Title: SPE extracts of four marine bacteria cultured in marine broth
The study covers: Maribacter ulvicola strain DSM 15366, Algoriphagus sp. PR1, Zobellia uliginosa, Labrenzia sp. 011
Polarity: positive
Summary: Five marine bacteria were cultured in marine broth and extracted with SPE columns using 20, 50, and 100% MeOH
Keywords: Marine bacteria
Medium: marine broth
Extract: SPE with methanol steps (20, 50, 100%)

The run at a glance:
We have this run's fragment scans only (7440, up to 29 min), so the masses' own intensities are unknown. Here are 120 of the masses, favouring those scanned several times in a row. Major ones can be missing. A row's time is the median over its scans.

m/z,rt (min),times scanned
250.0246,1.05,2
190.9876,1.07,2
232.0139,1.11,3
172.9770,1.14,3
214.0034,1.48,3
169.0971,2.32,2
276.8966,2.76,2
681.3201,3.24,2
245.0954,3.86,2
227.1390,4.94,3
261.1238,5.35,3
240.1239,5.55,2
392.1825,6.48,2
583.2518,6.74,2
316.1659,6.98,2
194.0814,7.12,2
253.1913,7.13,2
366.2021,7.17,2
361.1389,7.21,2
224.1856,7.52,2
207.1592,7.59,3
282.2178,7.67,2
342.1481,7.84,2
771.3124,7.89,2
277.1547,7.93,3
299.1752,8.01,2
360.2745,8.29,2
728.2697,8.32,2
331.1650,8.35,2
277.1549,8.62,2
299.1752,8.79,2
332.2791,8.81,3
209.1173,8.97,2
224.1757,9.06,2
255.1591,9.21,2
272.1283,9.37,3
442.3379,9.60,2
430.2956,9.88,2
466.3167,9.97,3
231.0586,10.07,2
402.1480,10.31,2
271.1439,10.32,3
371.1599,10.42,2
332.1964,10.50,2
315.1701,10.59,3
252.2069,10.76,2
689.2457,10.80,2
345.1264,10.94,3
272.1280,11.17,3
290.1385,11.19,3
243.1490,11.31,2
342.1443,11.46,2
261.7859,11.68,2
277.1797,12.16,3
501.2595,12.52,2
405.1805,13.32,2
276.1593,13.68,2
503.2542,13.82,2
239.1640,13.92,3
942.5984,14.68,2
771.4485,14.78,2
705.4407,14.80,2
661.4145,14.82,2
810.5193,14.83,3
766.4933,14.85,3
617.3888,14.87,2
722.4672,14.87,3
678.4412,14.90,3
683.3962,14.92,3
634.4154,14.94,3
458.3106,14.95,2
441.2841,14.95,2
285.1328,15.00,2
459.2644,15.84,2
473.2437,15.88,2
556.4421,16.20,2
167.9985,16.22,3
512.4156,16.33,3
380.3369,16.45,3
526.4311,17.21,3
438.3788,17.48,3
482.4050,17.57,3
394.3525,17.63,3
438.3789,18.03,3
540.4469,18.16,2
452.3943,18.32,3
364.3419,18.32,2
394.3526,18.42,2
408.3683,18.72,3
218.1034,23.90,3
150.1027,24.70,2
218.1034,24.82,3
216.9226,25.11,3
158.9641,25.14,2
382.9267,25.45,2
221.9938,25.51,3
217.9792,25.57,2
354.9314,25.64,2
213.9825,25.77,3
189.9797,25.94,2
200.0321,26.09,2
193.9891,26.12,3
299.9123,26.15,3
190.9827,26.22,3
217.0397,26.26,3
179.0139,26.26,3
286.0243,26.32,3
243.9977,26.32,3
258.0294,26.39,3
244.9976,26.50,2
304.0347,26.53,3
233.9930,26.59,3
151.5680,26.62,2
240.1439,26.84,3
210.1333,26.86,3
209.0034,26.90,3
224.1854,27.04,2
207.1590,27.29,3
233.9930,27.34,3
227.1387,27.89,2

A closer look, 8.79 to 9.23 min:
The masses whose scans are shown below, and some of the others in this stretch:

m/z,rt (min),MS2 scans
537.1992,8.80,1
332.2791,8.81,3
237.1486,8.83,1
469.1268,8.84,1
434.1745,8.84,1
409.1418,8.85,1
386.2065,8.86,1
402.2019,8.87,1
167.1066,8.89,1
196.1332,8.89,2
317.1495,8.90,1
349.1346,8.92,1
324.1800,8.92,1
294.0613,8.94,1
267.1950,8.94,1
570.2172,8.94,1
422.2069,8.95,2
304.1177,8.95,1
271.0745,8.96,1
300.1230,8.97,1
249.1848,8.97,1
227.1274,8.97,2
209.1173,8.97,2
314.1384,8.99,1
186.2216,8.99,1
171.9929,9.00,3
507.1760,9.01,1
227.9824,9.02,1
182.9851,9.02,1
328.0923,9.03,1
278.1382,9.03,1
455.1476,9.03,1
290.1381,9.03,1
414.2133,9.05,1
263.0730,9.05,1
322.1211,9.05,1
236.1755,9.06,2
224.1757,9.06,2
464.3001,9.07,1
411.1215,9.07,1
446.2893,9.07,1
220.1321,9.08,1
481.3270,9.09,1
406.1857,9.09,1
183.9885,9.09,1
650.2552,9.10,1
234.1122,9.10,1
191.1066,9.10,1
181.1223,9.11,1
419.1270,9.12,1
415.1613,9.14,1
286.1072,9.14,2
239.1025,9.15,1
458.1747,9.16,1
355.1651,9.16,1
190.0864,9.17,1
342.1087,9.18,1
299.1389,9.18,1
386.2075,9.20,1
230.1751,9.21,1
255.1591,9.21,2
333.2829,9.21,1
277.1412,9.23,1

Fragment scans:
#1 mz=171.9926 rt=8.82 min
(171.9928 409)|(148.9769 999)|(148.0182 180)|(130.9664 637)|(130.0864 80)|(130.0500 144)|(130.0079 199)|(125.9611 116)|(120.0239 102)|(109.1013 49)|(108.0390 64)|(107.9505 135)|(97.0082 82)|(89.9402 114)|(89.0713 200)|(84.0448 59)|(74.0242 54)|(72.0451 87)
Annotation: Reads as iron adduct ion (FeC4H8N2O2+). (p = 0.96)

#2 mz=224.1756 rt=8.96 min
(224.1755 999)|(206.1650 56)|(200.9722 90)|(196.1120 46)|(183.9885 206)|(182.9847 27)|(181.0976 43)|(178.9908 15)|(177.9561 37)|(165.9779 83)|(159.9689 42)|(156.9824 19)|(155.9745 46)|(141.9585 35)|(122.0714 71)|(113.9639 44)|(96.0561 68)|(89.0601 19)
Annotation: Precursor loses H2O to 206.1650.

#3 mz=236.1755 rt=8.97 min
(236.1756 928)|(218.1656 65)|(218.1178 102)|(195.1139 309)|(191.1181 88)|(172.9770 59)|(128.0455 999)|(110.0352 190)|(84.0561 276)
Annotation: Ion formula probably C13H22N3O+. Some main peaks are unassigned, so the spectrum may be mixed.

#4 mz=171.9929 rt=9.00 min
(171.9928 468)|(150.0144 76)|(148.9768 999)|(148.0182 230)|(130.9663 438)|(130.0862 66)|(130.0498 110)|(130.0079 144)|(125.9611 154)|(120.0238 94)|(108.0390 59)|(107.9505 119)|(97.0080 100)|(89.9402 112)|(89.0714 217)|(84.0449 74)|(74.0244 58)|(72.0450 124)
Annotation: Reads as iron adduct ion (FeC4H8N2O2+). (p = 0.96)

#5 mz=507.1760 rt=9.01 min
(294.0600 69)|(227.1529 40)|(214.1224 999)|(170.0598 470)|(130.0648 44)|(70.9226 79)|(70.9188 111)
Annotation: Formula candidates: C27H27N2O8+, score 0.09.

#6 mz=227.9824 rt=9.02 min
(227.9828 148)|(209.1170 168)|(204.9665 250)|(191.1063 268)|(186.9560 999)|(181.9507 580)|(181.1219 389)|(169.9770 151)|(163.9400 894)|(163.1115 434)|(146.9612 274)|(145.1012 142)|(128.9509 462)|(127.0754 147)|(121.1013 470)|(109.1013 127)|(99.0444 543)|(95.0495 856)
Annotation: Reads as inorganic or metal-containing ion. This scan alone may not settle the call. (p = 0.78)

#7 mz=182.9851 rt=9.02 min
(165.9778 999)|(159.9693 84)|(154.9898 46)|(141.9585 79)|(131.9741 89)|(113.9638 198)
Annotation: Reads as inorganic or metal-containing ion. (p = 0.80)

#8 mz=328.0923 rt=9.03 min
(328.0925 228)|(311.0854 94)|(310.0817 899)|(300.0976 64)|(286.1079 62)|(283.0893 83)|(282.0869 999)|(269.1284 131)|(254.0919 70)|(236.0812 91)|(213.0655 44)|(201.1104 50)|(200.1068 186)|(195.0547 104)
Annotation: C16H14N3O5+; most likely C16H13N3O5 as [M+H]+. No structure assigned. (p = 0.94).
Assigned peaks:
- m/z 195.0547 C12H7N2O+
- m/z 200.1068 C13H14NO+
- m/z 213.0655 C12H9N2O2+
- m/z 236.0812 C14H10N3O+ (loss of C2H4O4)
- m/z 254.0919 C14H12N3O2+ (loss of C2H2O3)
- m/z 282.0869 C15H12N3O3+ (loss of CH2O2)
- m/z 300.0976 C15H14N3O4+ (loss of CO)
- m/z 310.0817 C16H12N3O4+ (loss of H2O)
- m/z 328.0925 precursor

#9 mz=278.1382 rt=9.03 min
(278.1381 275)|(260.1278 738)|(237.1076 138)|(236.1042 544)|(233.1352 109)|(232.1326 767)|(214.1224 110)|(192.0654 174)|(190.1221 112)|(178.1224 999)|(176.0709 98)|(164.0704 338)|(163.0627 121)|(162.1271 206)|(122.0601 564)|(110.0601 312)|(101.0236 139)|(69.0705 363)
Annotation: C15H20NO4+; most likely C15H19NO4 as [M+H]+. No structure assigned. (p = 0.97).
Chance of each structure for C15H19NO4 [M+H]+:
- 4-(4-cyclopentyloxyanilino)-4-oxobutanoic acid, O=C(O)CCC(=O)Nc1ccc(OC2CCCC2)cc1 0.15
- other 0.85
Assigned peaks:
- m/z 69.0705 C5H9+
- m/z 101.0236 C4H5O3+
- m/z 110.0601 C6H8NO+
- m/z 122.0601 C7H8NO+
- m/z 162.1271 C11H16N+
- m/z 163.0627 C9H9NO2+•
- m/z 164.0704 C9H10NO2+
- m/z 176.0709 C10H10NO2+
- m/z 178.1224 C11H16NO+
- m/z 190.1221 C12H16NO+ (loss of C3H4O3)
- m/z 192.0654 C10H10NO3+ (loss of C5H10O)
- m/z 214.1224 C14H16NO+ (loss of CH2O2 + H2O)
- m/z 232.1326 C14H18NO2+ (loss of CH2O2)
- m/z 236.1042 C13H16O4+•
- m/z 260.1278 C15H18NO3+ (loss of H2O)
- m/z 278.1381 precursor

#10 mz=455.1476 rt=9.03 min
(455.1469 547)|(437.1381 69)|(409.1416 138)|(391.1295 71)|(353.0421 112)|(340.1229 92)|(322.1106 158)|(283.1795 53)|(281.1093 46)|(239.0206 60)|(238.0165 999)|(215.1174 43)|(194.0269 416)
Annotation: Formula candidates: C20H27N2O8S+, score 0.39; C22H24N4O5P+, score 0.14. Precursor loses CH2O2 to 409.1416.

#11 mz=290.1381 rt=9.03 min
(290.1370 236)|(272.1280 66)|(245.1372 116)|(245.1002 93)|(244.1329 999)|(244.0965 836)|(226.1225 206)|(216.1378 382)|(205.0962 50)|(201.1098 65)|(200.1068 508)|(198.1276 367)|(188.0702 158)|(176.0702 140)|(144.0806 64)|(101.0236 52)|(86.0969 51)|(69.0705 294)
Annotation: C16H20NO4+; most likely C16H19NO4 as [M+H]+. No structure assigned. (p = 0.97).
Assigned peaks:
- m/z 69.0705 C5H9+
- m/z 86.0969 C5H12N+
- m/z 101.0236 C4H5O3+
- m/z 144.0806 C10H10N+
- m/z 176.0702 C10H10NO2+
- m/z 188.0702 C11H10NO2+
- m/z 198.1276 C14H16N+ (loss of C2H4O4)
- m/z 200.1068 C13H14NO+ (loss of C3H6O3)
- m/z 216.1378 C14H18NO+ (loss of C2H2O3)
- m/z 226.1225 C15H16NO+ (loss of CH2O2 + H2O)
- m/z 244.0965 C14H14NO3+ (loss of C2H6O)
- m/z 244.1329 C15H18NO2+ (loss of CH2O2)
- m/z 272.1280 C16H18NO3+ (loss of H2O)
- m/z 290.1370 precursor

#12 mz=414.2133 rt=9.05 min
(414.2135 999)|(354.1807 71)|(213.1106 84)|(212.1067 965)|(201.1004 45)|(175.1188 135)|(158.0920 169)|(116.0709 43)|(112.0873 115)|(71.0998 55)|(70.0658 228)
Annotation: C21H28N5O4+; most likely C21H27N5O4 as [M+H]+. No structure assigned. (p = 0.89). Likely class: Carboxylic acids and derivatives.
Chance of each structure:
- Cc1c[nH]c(=O)c(Cc2ccccc2)c1CC(=O)NC(CCCN=C(N)N)C(=O)O as [M+H]+ 0.06
- CC(=O)NC(Cc1ccc2ccccc2c1)C(=O)NC(CCCNC(=N)N)C(=O)O as [M+H]+ (in silico) 0.04
- N=C(N)NCCCC(NC(=O)OCC1c2ccccc2-c2ccccc21)C(=O)O as [M+NH4]+ 0.03
- other 0.87
Assigned peaks:
- m/z 70.0658 C4H8N+
- m/z 112.0873 C5H10N3+
- m/z 116.0709 C5H10NO2+
- m/z 158.0920 C6H12N3O2+
- m/z 175.1188 C6H15N4O2+
- m/z 212.1067 C14H14NO+
- m/z 354.1807 C20H24N3O3+ (loss of CH4N2O)
- m/z 414.2135 precursor

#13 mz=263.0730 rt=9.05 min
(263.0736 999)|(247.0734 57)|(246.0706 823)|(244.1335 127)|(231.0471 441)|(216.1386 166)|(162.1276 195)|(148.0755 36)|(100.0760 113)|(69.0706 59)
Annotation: Precursor loses CH4O to 231.0471. By mass alone: 69.0706 C5H9+.

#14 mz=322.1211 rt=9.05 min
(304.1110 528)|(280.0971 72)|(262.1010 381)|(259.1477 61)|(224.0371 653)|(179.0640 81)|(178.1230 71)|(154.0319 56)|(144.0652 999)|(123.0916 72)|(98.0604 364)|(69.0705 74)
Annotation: Formula candidates: C15H20N3O3S+, score 0.39. Precursor loses H2O to 304.1110, C2H4O2 to 262.1010. By mass alone: 144.0652 C6H10NO3+, 123.0916 C7H11N2+, 98.0604 C5H8NO+, 69.0705 C5H9+.

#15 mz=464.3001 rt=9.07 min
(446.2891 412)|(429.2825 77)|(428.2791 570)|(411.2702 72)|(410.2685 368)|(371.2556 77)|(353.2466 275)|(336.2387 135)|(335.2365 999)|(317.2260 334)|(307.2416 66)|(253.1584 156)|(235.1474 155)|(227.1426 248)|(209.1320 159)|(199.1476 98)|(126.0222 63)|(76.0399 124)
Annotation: Ion formula C26H42NO6+; adduct and structure open. (p = 1.00).
Assigned peaks:
- m/z 76.0399 C2H6NO2+
- m/z 199.1476 C15H19+
- m/z 209.1320 C16H17+
- m/z 227.1426 C16H19O+
- m/z 235.1474 C18H19+
- m/z 253.1584 C18H21O+
- m/z 307.2416 C23H31+
- m/z 317.2260 C24H29+
- m/z 335.2365 C24H31O+
- m/z 353.2466 C24H33O2+
- m/z 410.2685 C26H36NO3+ (loss of 3 H2O)
- m/z 428.2791 C26H38NO4+ (loss of 2 H2O)
- m/z 446.2891 C26H40NO5+ (loss of H2O)

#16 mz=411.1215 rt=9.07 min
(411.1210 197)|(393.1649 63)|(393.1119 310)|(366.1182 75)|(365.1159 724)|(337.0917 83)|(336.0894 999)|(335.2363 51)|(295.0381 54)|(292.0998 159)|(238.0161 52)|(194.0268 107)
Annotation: Formula candidates: C18H23N2O7S+, score 0.68. Top candidate: [M+H]+ of C18H22N2O7S. Assuming C18H23N2O7S+: assigned product ions: 393.1119 C18H21N2O6S+, 365.1159 C17H21N2O5S+, 336.0894 C16H18NO5S+, 295.0381 C12H11N2O5S+, 292.0998 C15H18NO3S+, 238.0161 C10H8NO4S+, 194.0268 C9H8NO2S+. Precursor loses H2O to 393.1119, CH2O2 to 365.1159, C2H5NO2 to 336.0894.

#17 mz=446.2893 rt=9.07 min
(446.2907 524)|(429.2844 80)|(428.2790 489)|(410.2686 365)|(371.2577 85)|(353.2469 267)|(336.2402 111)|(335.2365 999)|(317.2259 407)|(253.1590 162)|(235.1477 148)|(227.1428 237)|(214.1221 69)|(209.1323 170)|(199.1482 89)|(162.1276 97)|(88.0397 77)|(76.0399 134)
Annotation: Ion formula C26H40NO5+; adduct and structure open. (p = 0.99).
Assigned peaks:
- m/z 76.0399 C2H6NO2+
- m/z 88.0397 C3H6NO2+
- m/z 162.1276 C11H16N+
- m/z 199.1482 C15H19+
- m/z 209.1323 C16H17+
- m/z 214.1221 C14H16NO+
- m/z 227.1428 C16H19O+
- m/z 235.1477 C18H19+
- m/z 253.1590 C18H21O+
- m/z 317.2259 C24H29+
- m/z 335.2365 C24H31O+
- m/z 353.2469 C24H33O2+ (loss of C2H7NO3)
- m/z 371.2577 C24H35O3+ (loss of C2H5NO2)
- m/z 410.2686 C26H36NO3+ (loss of 2 H2O)
- m/z 428.2790 C26H38NO4+ (loss of H2O)
- m/z 446.2907 precursor

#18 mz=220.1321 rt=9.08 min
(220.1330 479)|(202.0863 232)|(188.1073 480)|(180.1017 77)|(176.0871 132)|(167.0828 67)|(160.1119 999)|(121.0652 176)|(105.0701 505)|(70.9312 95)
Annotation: Ion formula probably C13H18NO2+. This spectrum alone may not be enough to confirm it. (p = 0.62).
Assigned peaks:
- m/z 105.0701 C8H9+
- m/z 121.0652 C8H9O+ (loss of C5H9NO)
- m/z 160.1119 C11H14N+ (loss of C2H4O2)
- m/z 180.1017 C10H14NO2+ (loss of C3H4)
- m/z 188.1073 C12H14NO+ (loss of CH4O)
- m/z 220.1330 precursor

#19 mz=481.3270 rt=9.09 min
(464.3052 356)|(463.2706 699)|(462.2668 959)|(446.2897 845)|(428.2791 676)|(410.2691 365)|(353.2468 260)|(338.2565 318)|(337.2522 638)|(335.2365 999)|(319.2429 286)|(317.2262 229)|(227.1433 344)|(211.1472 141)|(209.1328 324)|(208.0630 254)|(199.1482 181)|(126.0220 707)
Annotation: Ion formula probably C26H45N2O6+. (p = 0.69). Likely class: Steroids and steroid derivatives.
Assigned peaks:
- m/z 199.1482 C15H19+
- m/z 208.0630 C13H8N2O+•
- m/z 209.1328 C16H17+
- m/z 211.1472 C16H19+
- m/z 227.1433 C16H19O+
- m/z 317.2262 C24H29+
- m/z 319.2429 C24H31+
- m/z 335.2365 C24H31O+
- m/z 337.2522 C24H33O+
- m/z 353.2468 C24H33O2+
- m/z 410.2691 C26H36NO3+
- m/z 428.2791 C26H38NO4+ (loss of 2 H2O + NH3)
- m/z 446.2897 C26H40NO5+ (loss of H2O + NH3)

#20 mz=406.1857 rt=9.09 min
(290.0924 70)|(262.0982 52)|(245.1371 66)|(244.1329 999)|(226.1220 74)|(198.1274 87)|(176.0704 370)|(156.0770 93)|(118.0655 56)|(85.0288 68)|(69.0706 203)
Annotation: C21H28NO7+; most likely C21H27NO7 as [M+H]+. No structure assigned. (p = 0.82).
Assigned peaks:
- m/z 69.0706 C5H9+
- m/z 85.0288 C4H5O2+
- m/z 118.0655 C8H8N+
- m/z 176.0704 C10H10NO2+
- m/z 198.1274 C14H16N+
- m/z 226.1220 C15H16NO+
- m/z 244.1329 C15H18NO2+

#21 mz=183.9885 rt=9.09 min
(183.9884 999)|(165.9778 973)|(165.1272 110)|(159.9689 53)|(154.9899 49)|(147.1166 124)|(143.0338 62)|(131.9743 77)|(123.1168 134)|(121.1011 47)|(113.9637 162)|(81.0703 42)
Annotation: Ion formula probably C7H6NOS2+. (p = 0.57).
Assigned peaks:
- m/z 165.9778 C7H4NS2+ (loss of H2O)
- m/z 183.9884 precursor

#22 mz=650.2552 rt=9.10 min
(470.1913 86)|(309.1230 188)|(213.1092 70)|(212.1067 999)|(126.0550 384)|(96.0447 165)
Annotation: Formula candidates: C30H40N3O13+, score 0.11. By mass alone: 126.0550 C6H8NO2+, 96.0447 C5H6NO+.

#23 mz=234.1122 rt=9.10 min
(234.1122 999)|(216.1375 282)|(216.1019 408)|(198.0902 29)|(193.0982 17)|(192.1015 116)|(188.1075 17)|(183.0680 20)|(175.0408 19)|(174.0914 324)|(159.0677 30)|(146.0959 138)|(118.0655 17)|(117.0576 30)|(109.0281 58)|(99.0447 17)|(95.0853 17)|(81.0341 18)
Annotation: C13H16NO3+; most likely C13H15NO3 as [M+H]+. No structure assigned. (p = 0.95). Likely class: Benzene and substituted derivatives.
Chance of each structure for C13H15NO3 [M+H]+:
- Cc1ccc(NC(=O)CC=CCC(=O)O)cc1 (in silico) 0.19
- other 0.81
Assigned peaks:
- m/z 81.0341 C5H5O+
- m/z 95.0853 C7H11+
- m/z 99.0447 C5H7O2+
- m/z 109.0281 C6H5O2+
- m/z 118.0655 C8H8N+
- m/z 146.0959 C10H12N+ (loss of C3H4O3)
- m/z 174.0914 C11H12NO+ (loss of C2H4O2)
- m/z 188.1075 C12H14NO+ (loss of CH2O2)
- m/z 192.1015 C11H14NO2+ (loss of C2H2O)
- m/z 198.0902 C13H12NO+ (loss of 2 H2O)
- m/z 216.1019 C13H14NO2+ (loss of H2O)
- m/z 234.1122 precursor

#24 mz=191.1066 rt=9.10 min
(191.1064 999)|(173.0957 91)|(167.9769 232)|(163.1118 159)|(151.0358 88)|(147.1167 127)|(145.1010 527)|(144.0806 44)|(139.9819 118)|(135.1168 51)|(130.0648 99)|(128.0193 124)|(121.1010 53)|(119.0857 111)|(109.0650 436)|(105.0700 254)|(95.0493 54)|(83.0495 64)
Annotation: Ion formula C12H15O2+; adduct and structure open. (p = 1.00).
Assigned peaks:
- m/z 83.0495 C5H7O+
- m/z 95.0493 C6H7O+ (loss of C6H8O)
- m/z 105.0700 C8H9+ (loss of C4H6O2)
- m/z 109.0650 C7H9O+ (loss of C5H6O)
- m/z 119.0857 C9H11+ (loss of C3H4O2)
- m/z 121.1010 C9H13+ (loss of C3H2O2)
- m/z 135.1168 C10H15+ (loss of C2O2)
- m/z 145.1010 C11H13+ (loss of CH2O2)
- m/z 147.1167 C11H15+ (loss of CO2)
- m/z 163.1118 C11H15O+ (loss of CO)
- m/z 173.0957 C12H13O+ (loss of H2O)
- m/z 191.1064 precursor

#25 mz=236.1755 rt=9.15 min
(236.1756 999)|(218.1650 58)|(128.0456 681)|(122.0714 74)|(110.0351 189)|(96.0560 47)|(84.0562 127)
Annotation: Ion formula probably C13H22N3O+.

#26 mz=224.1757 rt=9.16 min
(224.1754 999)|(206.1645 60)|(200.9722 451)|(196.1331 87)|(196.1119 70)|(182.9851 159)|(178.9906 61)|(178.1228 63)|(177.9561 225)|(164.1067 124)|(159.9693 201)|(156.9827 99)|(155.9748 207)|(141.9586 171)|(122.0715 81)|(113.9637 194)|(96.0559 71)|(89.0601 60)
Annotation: Precursor loses H2O to 206.1645.

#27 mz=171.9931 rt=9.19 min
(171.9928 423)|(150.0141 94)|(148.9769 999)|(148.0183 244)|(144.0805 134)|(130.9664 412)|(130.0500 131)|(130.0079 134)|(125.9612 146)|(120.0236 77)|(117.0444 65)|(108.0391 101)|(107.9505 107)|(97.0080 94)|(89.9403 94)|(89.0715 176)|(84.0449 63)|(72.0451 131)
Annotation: Reads as iron adduct ion (FeC4H8N2O2+). (p = 0.96)

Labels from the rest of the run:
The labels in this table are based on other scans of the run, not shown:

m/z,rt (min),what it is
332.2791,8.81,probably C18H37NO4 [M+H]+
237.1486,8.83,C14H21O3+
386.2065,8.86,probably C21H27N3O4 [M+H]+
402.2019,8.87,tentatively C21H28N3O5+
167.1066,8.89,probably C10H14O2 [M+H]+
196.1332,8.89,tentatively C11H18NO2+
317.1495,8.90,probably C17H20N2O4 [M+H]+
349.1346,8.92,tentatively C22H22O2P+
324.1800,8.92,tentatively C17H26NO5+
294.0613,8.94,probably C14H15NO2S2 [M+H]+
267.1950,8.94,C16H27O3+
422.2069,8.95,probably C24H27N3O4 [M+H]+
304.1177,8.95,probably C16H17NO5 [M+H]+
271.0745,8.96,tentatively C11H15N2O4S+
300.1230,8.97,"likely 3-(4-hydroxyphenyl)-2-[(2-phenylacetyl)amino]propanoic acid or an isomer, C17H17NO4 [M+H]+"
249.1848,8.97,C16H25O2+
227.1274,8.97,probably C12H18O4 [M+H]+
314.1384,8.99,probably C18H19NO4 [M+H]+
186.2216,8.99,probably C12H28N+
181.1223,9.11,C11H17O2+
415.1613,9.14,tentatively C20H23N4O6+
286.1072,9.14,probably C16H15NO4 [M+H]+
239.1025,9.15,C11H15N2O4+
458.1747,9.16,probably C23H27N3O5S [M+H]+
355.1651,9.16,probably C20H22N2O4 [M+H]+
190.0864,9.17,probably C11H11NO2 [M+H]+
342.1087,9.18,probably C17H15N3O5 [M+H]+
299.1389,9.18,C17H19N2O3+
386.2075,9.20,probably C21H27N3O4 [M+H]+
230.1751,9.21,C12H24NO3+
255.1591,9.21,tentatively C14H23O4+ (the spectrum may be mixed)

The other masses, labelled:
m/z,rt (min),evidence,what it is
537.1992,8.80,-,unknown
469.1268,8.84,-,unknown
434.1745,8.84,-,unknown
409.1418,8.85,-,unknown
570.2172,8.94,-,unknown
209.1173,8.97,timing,probably [M+H-H2O]+ of the molecule that gives 227.1274 (C12H18O4)
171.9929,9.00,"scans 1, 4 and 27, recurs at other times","probably an iron adduct ion (perhaps background, or a peak's tail)"
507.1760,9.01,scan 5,unknown
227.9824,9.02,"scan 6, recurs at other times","probably an inorganic or metal-containing ion (perhaps background, or a peak's tail)"
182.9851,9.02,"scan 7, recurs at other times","probably an inorganic or metal-containing ion (perhaps background, or a peak's tail)"
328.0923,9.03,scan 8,probably C16H13N3O5 [M+H]+
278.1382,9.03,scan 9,probably C15H19NO4 [M+H]+
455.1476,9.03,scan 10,unknown
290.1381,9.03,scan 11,probably C16H19NO4 [M+H]+
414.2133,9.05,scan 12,probably C21H27N5O4 [M+H]+
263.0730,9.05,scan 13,unknown
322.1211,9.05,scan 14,unknown
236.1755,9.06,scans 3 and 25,tentatively C13H22N3O+ (the spectrum may be mixed)
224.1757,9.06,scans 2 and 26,unknown
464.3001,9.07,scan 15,C26H42NO6+
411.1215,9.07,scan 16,unknown
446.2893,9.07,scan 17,C26H40NO5+
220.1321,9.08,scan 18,tentatively C13H18NO2+
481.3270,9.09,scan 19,tentatively C26H45N2O6+
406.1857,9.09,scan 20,probably C21H27NO7 [M+H]+
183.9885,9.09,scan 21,tentatively C7H6NOS2+
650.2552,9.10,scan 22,unknown
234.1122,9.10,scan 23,probably C13H15NO3 [M+H]+
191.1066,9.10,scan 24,C12H15O2+
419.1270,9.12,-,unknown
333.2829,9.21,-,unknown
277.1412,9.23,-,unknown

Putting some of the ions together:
- At 8.97 min, 2 masses probably come from one molecule, C12H18O4: 227.1274 [M+H]+ and 209.1173 [M+H-H2O]+.